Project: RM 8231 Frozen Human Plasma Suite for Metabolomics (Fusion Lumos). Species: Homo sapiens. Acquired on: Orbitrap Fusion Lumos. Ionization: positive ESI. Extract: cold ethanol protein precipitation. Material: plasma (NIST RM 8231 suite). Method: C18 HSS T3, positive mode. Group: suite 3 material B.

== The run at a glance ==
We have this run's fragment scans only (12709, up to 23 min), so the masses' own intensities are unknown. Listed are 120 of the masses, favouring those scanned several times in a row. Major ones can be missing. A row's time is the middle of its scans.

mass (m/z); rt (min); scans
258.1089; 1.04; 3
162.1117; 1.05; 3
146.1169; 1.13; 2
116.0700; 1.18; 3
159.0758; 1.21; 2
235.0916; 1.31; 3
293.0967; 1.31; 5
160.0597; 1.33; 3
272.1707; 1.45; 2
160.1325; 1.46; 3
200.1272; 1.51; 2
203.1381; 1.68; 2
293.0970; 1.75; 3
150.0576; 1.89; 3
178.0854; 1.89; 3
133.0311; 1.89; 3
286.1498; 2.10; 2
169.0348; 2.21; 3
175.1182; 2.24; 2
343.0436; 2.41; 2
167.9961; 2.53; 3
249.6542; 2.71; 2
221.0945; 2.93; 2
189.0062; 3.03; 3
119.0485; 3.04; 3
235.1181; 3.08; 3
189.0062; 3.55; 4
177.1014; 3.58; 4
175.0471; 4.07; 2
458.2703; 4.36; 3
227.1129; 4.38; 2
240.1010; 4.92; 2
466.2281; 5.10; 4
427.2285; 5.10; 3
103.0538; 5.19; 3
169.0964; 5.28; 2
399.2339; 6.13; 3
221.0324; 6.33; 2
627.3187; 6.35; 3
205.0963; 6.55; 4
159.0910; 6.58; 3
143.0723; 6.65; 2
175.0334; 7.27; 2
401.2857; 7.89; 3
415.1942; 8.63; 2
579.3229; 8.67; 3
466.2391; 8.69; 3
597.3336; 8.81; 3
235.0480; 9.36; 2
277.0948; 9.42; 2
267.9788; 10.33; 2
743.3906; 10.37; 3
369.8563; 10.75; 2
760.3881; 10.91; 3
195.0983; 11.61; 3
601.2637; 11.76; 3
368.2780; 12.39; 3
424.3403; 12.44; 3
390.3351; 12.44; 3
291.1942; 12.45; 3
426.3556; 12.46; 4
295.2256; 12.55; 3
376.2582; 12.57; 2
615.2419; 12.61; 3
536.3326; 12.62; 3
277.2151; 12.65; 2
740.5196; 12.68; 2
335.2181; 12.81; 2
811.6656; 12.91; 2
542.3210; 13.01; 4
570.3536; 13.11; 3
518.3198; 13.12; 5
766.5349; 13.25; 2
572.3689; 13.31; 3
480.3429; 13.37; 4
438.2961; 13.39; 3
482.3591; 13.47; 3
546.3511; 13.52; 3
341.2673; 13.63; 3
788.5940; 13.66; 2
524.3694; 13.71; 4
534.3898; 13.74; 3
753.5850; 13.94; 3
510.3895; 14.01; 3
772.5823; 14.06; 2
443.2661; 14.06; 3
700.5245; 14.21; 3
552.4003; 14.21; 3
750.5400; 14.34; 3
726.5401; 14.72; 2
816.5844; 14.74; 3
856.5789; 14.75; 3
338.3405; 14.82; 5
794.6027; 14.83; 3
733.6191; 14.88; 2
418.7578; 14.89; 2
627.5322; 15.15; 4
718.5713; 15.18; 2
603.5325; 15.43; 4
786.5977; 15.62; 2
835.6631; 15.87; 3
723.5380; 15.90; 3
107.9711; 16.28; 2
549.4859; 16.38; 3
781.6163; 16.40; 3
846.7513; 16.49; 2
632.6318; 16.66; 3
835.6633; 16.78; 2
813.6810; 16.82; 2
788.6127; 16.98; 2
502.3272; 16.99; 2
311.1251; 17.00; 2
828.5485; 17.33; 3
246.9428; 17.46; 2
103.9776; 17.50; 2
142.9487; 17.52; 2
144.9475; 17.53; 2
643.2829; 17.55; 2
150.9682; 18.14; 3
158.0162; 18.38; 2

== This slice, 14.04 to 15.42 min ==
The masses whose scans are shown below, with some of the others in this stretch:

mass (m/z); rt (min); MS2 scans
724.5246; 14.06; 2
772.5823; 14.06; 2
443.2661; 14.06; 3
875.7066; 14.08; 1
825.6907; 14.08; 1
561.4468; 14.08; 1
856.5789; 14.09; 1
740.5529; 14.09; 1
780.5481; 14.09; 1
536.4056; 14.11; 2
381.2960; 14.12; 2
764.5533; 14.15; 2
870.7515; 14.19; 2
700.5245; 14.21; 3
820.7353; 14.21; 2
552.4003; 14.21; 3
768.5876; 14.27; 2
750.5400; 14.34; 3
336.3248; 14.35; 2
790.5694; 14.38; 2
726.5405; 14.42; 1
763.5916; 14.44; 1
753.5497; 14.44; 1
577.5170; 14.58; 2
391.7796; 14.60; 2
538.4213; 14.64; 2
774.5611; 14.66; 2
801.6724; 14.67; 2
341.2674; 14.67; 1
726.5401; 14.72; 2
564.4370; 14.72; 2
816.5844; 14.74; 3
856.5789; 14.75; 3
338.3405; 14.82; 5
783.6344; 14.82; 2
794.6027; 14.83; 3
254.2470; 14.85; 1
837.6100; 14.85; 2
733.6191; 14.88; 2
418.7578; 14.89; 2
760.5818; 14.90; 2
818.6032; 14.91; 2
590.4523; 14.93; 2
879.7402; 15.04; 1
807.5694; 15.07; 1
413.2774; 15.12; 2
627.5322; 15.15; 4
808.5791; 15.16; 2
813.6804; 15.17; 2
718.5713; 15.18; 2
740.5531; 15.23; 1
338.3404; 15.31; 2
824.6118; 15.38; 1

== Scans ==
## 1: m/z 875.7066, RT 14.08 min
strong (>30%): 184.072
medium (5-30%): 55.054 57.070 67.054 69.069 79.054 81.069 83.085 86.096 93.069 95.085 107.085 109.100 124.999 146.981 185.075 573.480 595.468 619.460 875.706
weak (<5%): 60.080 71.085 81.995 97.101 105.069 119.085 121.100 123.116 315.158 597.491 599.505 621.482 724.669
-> Fragments with one fitting formula: 109.100 C8H13+, 107.085 C8H11+, 95.085 C7H11+, 93.069 C7H9+, 86.096 C5H12N+, 83.085 C6H11+, 81.069 C6H9+, 79.054 C6H7+, 69.069 C5H9+, 67.054 C5H7+, 57.070 C4H9+, 55.054 C4H7+. No confident formula. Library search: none.

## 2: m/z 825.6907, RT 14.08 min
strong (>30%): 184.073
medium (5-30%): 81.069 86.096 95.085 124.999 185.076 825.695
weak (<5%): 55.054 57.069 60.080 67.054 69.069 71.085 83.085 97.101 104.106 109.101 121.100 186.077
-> Fragments with one fitting formula: 95.085 C7H11+, 86.096 C5H12N+, 81.069 C6H9+. No confident formula. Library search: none.

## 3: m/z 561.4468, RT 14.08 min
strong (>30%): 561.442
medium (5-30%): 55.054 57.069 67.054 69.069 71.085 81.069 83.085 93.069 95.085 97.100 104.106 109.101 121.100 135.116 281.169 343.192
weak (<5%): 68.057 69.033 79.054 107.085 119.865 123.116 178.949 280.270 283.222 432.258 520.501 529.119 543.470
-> Fragments with one fitting formula: 135.116 C10H15+, 123.116 C9H15+, 121.100 C9H13+, 109.101 C8H13+, 107.085 C8H11+, 104.106 C5H14NO+, 97.100 C7H13+, 95.085 C7H11+, 93.069 C7H9+, 83.085 C6H11+, 81.069 C6H9+, 79.054 C6H7+, 71.085 C5H11+, 69.069 C5H9+, 69.033 C4H5O+, 67.054 C5H7+, 57.069 C4H9+, 55.054 C4H7+. Often a marker: 104.106 (choline); isomers are possible. Tentative formulas, best first: C30H61N2O7+, score 0.10. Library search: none.

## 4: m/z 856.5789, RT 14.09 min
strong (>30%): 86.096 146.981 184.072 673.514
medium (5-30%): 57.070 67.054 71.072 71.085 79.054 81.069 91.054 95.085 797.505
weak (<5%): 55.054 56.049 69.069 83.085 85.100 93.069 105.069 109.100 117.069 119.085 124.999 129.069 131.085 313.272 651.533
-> Probably PC 40:6, C48H84NO8P, as [M+Na]+.
Fragment ions:
57.070: C4H9+
67.054: C5H7+
71.085: C5H11+
79.054: C6H7+
81.069: C6H9+
86.096: C5H12N+
91.054: C7H7+
93.069: C7H9+
95.085: C7H11+
109.100: C8H13+
131.085: C10H11+
146.981: C2H5NaO4P+
797.505: C45H75NaO8P+ loss of C3H9N

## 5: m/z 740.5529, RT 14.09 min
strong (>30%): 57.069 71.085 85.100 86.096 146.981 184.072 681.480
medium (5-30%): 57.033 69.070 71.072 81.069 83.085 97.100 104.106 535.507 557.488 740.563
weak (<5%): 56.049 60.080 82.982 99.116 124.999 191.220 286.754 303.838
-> Probably PC O-32:1, C40H80NO7P, as [M+Na]+.
Fragment ions:
57.033: C3H5O+
57.069: C4H9+
60.080: C3H10N+
69.070: C5H9+
71.085: C5H11+
81.069: C6H9+
83.085: C6H11+
85.100: C6H13+
86.096: C5H12N+
97.100: C7H13+
99.116: C7H15+
104.106: C5H14NO+
146.981: C2H5NaO4P+
535.507: C38H65N+•
681.480: C37H71NaO7P+ loss of C3H9N

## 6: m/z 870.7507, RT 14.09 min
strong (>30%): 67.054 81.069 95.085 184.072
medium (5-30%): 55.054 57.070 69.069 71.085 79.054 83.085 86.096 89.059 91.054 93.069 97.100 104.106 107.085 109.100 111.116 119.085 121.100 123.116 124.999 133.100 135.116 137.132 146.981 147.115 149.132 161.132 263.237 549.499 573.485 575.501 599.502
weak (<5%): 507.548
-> Fragments with one fitting formula: 161.132 C12H17+, 149.132 C11H17+, 147.115 C11H15+, 137.132 C10H17+, 135.116 C10H15+, 133.100 C10H13+, 123.116 C9H15+, 121.100 C9H13+, 111.116 C8H15+, 109.100 C8H13+, 107.085 C8H11+, 104.106 C5H14NO+, 97.100 C7H13+, 95.085 C7H11+, 93.069 C7H9+, 91.054 C7H7+, 89.059 C4H9O2+, 86.096 C5H12N+, 83.085 C6H11+, 81.069 C6H9+, 79.054 C6H7+, 71.085 C5H11+, 69.069 C5H9+, 67.054 C5H7+, 57.070 C4H9+, 55.054 C4H7+. No confident formula. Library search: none.

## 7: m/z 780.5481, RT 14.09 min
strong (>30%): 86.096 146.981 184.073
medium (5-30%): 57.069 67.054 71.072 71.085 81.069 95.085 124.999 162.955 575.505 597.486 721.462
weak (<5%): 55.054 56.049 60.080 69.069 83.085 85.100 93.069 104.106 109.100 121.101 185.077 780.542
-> A weak lead: PC 36:5, C44H78NO8P, [M+H]+.
Fragment ions:
57.069: C4H9+
67.054: C5H7+
71.085: C5H11+
81.069: C6H9+
85.100: C6H13+
86.096: C5H12N+
95.085: C7H11+
104.106: C5H14NO+
124.999: C2H6O4P+
184.073: C5H15NO4P+
597.486: C42H63NO+•
780.542: precursor

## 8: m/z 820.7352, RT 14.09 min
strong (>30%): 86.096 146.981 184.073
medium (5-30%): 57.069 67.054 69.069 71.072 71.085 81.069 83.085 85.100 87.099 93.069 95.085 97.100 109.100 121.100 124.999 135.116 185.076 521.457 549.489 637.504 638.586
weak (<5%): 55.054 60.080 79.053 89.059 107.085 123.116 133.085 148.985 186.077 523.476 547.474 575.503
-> Fragments with one fitting formula: 135.116 C10H15+, 121.100 C9H13+, 109.100 C8H13+, 97.100 C7H13+, 95.085 C7H11+, 93.069 C7H9+, 86.096 C5H12N+, 85.100 C6H13+, 83.085 C6H11+, 81.069 C6H9+, 71.085 C5H11+, 69.069 C5H9+, 67.054 C5H7+, 57.069 C4H9+. No confident formula. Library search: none.

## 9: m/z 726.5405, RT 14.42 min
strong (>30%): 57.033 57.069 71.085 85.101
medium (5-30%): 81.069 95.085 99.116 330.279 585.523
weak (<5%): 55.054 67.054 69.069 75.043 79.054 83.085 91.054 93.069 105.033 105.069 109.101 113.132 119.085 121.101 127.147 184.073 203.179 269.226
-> Ion formula probably C41H77NO7P+. Likely class: Glycerophospholipids.
Fragment ions:
57.033: C3H5O+
57.069: C4H9+
67.054: C5H7+
69.069: C5H9+
71.085: C5H11+
75.043: C3H7O2+
81.069: C6H9+
85.101: C6H13+
93.069: C7H9+
95.085: C7H11+
99.116: C7H15+
113.132: C8H17+
119.085: C9H11+

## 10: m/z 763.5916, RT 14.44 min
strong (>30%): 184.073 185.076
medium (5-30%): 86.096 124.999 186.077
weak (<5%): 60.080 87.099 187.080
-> Ion formula probably C41H84N2O8P+.
Fragment ions:
86.096: C5H12N+
124.999: C2H6O4P+
184.073: C5H15NO4P+

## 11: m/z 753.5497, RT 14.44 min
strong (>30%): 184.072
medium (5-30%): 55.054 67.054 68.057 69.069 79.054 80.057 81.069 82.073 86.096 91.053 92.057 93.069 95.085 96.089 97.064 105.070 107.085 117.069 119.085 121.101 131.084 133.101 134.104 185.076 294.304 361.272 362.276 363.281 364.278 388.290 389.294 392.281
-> Fragments with one fitting formula: 133.101 C10H13+, 131.084 C10H11+, 121.101 C9H13+, 119.085 C9H11+, 117.069 C9H9+, 105.070 C8H9+, 97.064 C6H9O+, 95.085 C7H11+, 93.069 C7H9+, 91.053 C7H7+, 86.096 C5H12N+, 81.069 C6H9+, 79.054 C6H7+, 69.069 C5H9+, 67.054 C5H7+, 55.054 C4H7+. Often a marker: 91.053 (benzyl or tropylium); isomers are possible. Tentative formulas, best first: C42H78N2O7P+, score 0.08. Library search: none.

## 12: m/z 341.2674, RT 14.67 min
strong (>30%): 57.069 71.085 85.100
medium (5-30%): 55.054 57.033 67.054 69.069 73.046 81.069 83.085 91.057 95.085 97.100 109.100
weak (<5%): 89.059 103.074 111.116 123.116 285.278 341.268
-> Ion formula probably C20H37O4+. This spectrum alone may not be enough to confirm it.
Fragment ions:
55.054: C4H7+
57.033: C3H5O+
57.069: C4H9+
67.054: C5H7+
69.069: C5H9+
71.085: C5H11+
81.069: C6H9+
83.085: C6H11+
85.100: C6H13+
95.085: C7H11+
97.100: C7H13+
109.100: C8H13+
123.116: C9H15+
285.278: C18H37O2+ loss of C2O2
341.268: precursor

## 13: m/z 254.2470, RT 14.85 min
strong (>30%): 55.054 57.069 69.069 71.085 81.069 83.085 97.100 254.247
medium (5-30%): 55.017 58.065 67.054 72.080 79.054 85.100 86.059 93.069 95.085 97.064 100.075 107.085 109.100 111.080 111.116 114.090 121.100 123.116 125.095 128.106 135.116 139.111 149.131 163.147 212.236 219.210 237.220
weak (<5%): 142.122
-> A weak lead: FA 16:1 amide, C16H31NO, [M+H]+.
Fragment ions:
55.017: C3H3O+
55.054: C4H7+
57.069: C4H9+
58.065: C3H8N+
67.054: C5H7+
69.069: C5H9+
71.085: C5H11+
72.080: C4H10N+
79.054: C6H7+
81.069: C6H9+
83.085: C6H11+
85.100: C6H13+
86.059: C4H8NO+
93.069: C7H9+
95.085: C7H11+
97.064: C6H9O+
97.100: C7H13+
100.075: C5H10NO+
107.085: C8H11+
109.100: C8H13+
111.080: C7H11O+
111.116: C8H15+
114.090: C6H12NO+
121.100: C9H13+
123.116: C9H15+
125.095: C8H13O+
128.106: C7H14NO+
135.116: C10H15+
139.111: C9H15O+
142.122: C8H16NO+
212.236: C14H30N+ loss of C2H2O
219.210: C16H27+ loss of H2O + NH3
237.220: C16H29O+ loss of NH3
254.247: precursor

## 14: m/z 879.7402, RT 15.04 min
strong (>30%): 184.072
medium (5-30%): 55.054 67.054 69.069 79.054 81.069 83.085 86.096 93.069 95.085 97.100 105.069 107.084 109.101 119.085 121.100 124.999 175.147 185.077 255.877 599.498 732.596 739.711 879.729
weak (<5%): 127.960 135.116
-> Fragments with one fitting formula: 121.100 C9H13+, 119.085 C9H11+, 109.101 C8H13+, 107.084 C8H11+, 105.069 C8H9+, 97.100 C7H13+, 95.085 C7H11+, 93.069 C7H9+, 86.096 C5H12N+, 83.085 C6H11+, 81.069 C6H9+, 79.054 C6H7+, 69.069 C5H9+, 67.054 C5H7+, 55.054 C4H7+. No confident formula. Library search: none.

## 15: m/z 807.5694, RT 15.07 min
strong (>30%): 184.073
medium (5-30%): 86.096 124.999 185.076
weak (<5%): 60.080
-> Probably PC 38:5;O, C46H82NO9P, as [M+H-H2O]+. What was isolated is the M+1 isotope of that ion.

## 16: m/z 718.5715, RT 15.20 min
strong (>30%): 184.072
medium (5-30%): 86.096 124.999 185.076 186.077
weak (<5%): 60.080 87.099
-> Lipid: PC O-32:1 (C40H80NO7P, [M+H]+).
Fragment ions:
86.096: C5H12N+
124.999: C2H6O4P+
184.072: C5H15NO4P+

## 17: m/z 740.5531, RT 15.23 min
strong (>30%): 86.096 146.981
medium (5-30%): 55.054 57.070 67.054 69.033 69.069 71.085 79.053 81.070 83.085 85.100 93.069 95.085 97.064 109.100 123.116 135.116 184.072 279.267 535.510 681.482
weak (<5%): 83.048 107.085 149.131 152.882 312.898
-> Comes out with scan 16, and the two masses fit one molecule, C40H80NO7P, as [M+H]+ there and [M+Na]+ here. That would make the ion C40H80NNaO7P+.
Fragment ions:
55.054: C4H7+
57.070: C4H9+
67.054: C5H7+
69.033: C4H5O+
69.069: C5H9+
71.085: C5H11+
79.053: C6H7+
81.070: C6H9+
83.048: C5H7O+
83.085: C6H11+
85.100: C6H13+
86.096: C5H12N+
93.069: C7H9+
95.085: C7H11+
97.064: C6H9O+
107.085: C8H11+
109.100: C8H13+
123.116: C9H15+
135.116: C10H15+
146.981: C2H5NaO4P+
149.131: C11H17+
279.267: C19H35O+

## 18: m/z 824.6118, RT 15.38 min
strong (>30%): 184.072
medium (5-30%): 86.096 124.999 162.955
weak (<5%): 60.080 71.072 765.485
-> Ion formula C47H87NO8P+; adduct and structure open. Likely class: Glycerophospholipids.
Fragment ions:
86.096: C5H12N+
124.999: C2H6O4P+
184.072: C5H15NO4P+

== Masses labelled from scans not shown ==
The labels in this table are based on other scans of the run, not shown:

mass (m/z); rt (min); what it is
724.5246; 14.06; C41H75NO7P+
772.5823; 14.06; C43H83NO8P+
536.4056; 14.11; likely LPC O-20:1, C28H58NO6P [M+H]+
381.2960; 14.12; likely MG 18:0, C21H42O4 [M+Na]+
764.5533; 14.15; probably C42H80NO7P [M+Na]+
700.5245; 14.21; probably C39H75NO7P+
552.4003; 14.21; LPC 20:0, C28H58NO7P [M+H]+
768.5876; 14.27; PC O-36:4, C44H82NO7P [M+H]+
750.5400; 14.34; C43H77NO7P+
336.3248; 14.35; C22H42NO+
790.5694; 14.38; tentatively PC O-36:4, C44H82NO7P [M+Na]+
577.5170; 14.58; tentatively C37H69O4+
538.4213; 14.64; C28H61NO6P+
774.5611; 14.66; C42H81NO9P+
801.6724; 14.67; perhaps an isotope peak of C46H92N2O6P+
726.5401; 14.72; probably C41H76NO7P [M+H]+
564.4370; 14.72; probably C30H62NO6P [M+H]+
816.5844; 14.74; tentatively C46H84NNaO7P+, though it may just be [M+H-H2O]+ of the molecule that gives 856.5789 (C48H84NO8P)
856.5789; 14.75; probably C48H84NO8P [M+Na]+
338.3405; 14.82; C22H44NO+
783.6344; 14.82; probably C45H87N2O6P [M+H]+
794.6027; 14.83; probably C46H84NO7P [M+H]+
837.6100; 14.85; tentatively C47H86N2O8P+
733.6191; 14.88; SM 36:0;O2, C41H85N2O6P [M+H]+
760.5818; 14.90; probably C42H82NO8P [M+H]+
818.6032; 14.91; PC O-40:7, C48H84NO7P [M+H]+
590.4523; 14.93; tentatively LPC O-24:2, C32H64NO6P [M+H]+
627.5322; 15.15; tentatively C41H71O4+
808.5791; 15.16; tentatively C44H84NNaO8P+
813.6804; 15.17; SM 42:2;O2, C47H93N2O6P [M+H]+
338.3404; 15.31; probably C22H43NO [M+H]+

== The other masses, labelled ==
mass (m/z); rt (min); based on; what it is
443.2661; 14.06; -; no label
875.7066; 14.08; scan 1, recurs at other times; no label (perhaps background, or a peak's tail)
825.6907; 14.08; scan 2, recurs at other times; no label (perhaps background, or a peak's tail)
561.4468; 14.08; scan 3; no label
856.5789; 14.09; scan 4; likely PC 40:6, C48H84NO8P [M+Na]+
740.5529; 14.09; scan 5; likely PC O-32:1, C40H80NO7P [M+Na]+
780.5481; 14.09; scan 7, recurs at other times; tentatively PC 36:5, C44H78NO8P [M+H]+ (perhaps background, or a peak's tail)
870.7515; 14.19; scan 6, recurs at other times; no label (perhaps background, or a peak's tail)
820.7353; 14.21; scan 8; no label
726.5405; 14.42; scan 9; tentatively C41H77NO7P+
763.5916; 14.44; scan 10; tentatively C41H84N2O8P+
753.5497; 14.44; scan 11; no label
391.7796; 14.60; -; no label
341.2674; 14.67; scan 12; tentatively C20H37O4+
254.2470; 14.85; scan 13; tentatively FA 16:1 amide, C16H31NO [M+H]+, usually a lab contaminant
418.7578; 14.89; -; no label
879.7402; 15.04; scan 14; no label
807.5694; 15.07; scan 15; perhaps an isotope peak of C46H81NO8P+
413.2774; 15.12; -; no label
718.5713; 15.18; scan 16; PC O-32:1, C40H80NO7P [M+H]+
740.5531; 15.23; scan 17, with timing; probably [M+Na]+ of the molecule that gives 718.5713 (PC O-32:1)
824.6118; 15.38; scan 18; C47H87NO8P+

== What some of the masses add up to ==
- At 15.18 min, 2 masses probably come from one molecule, PC O-32:1 (C40H80NO7P): 718.5713 [M+H]+ and 740.5531 [M+Na]+.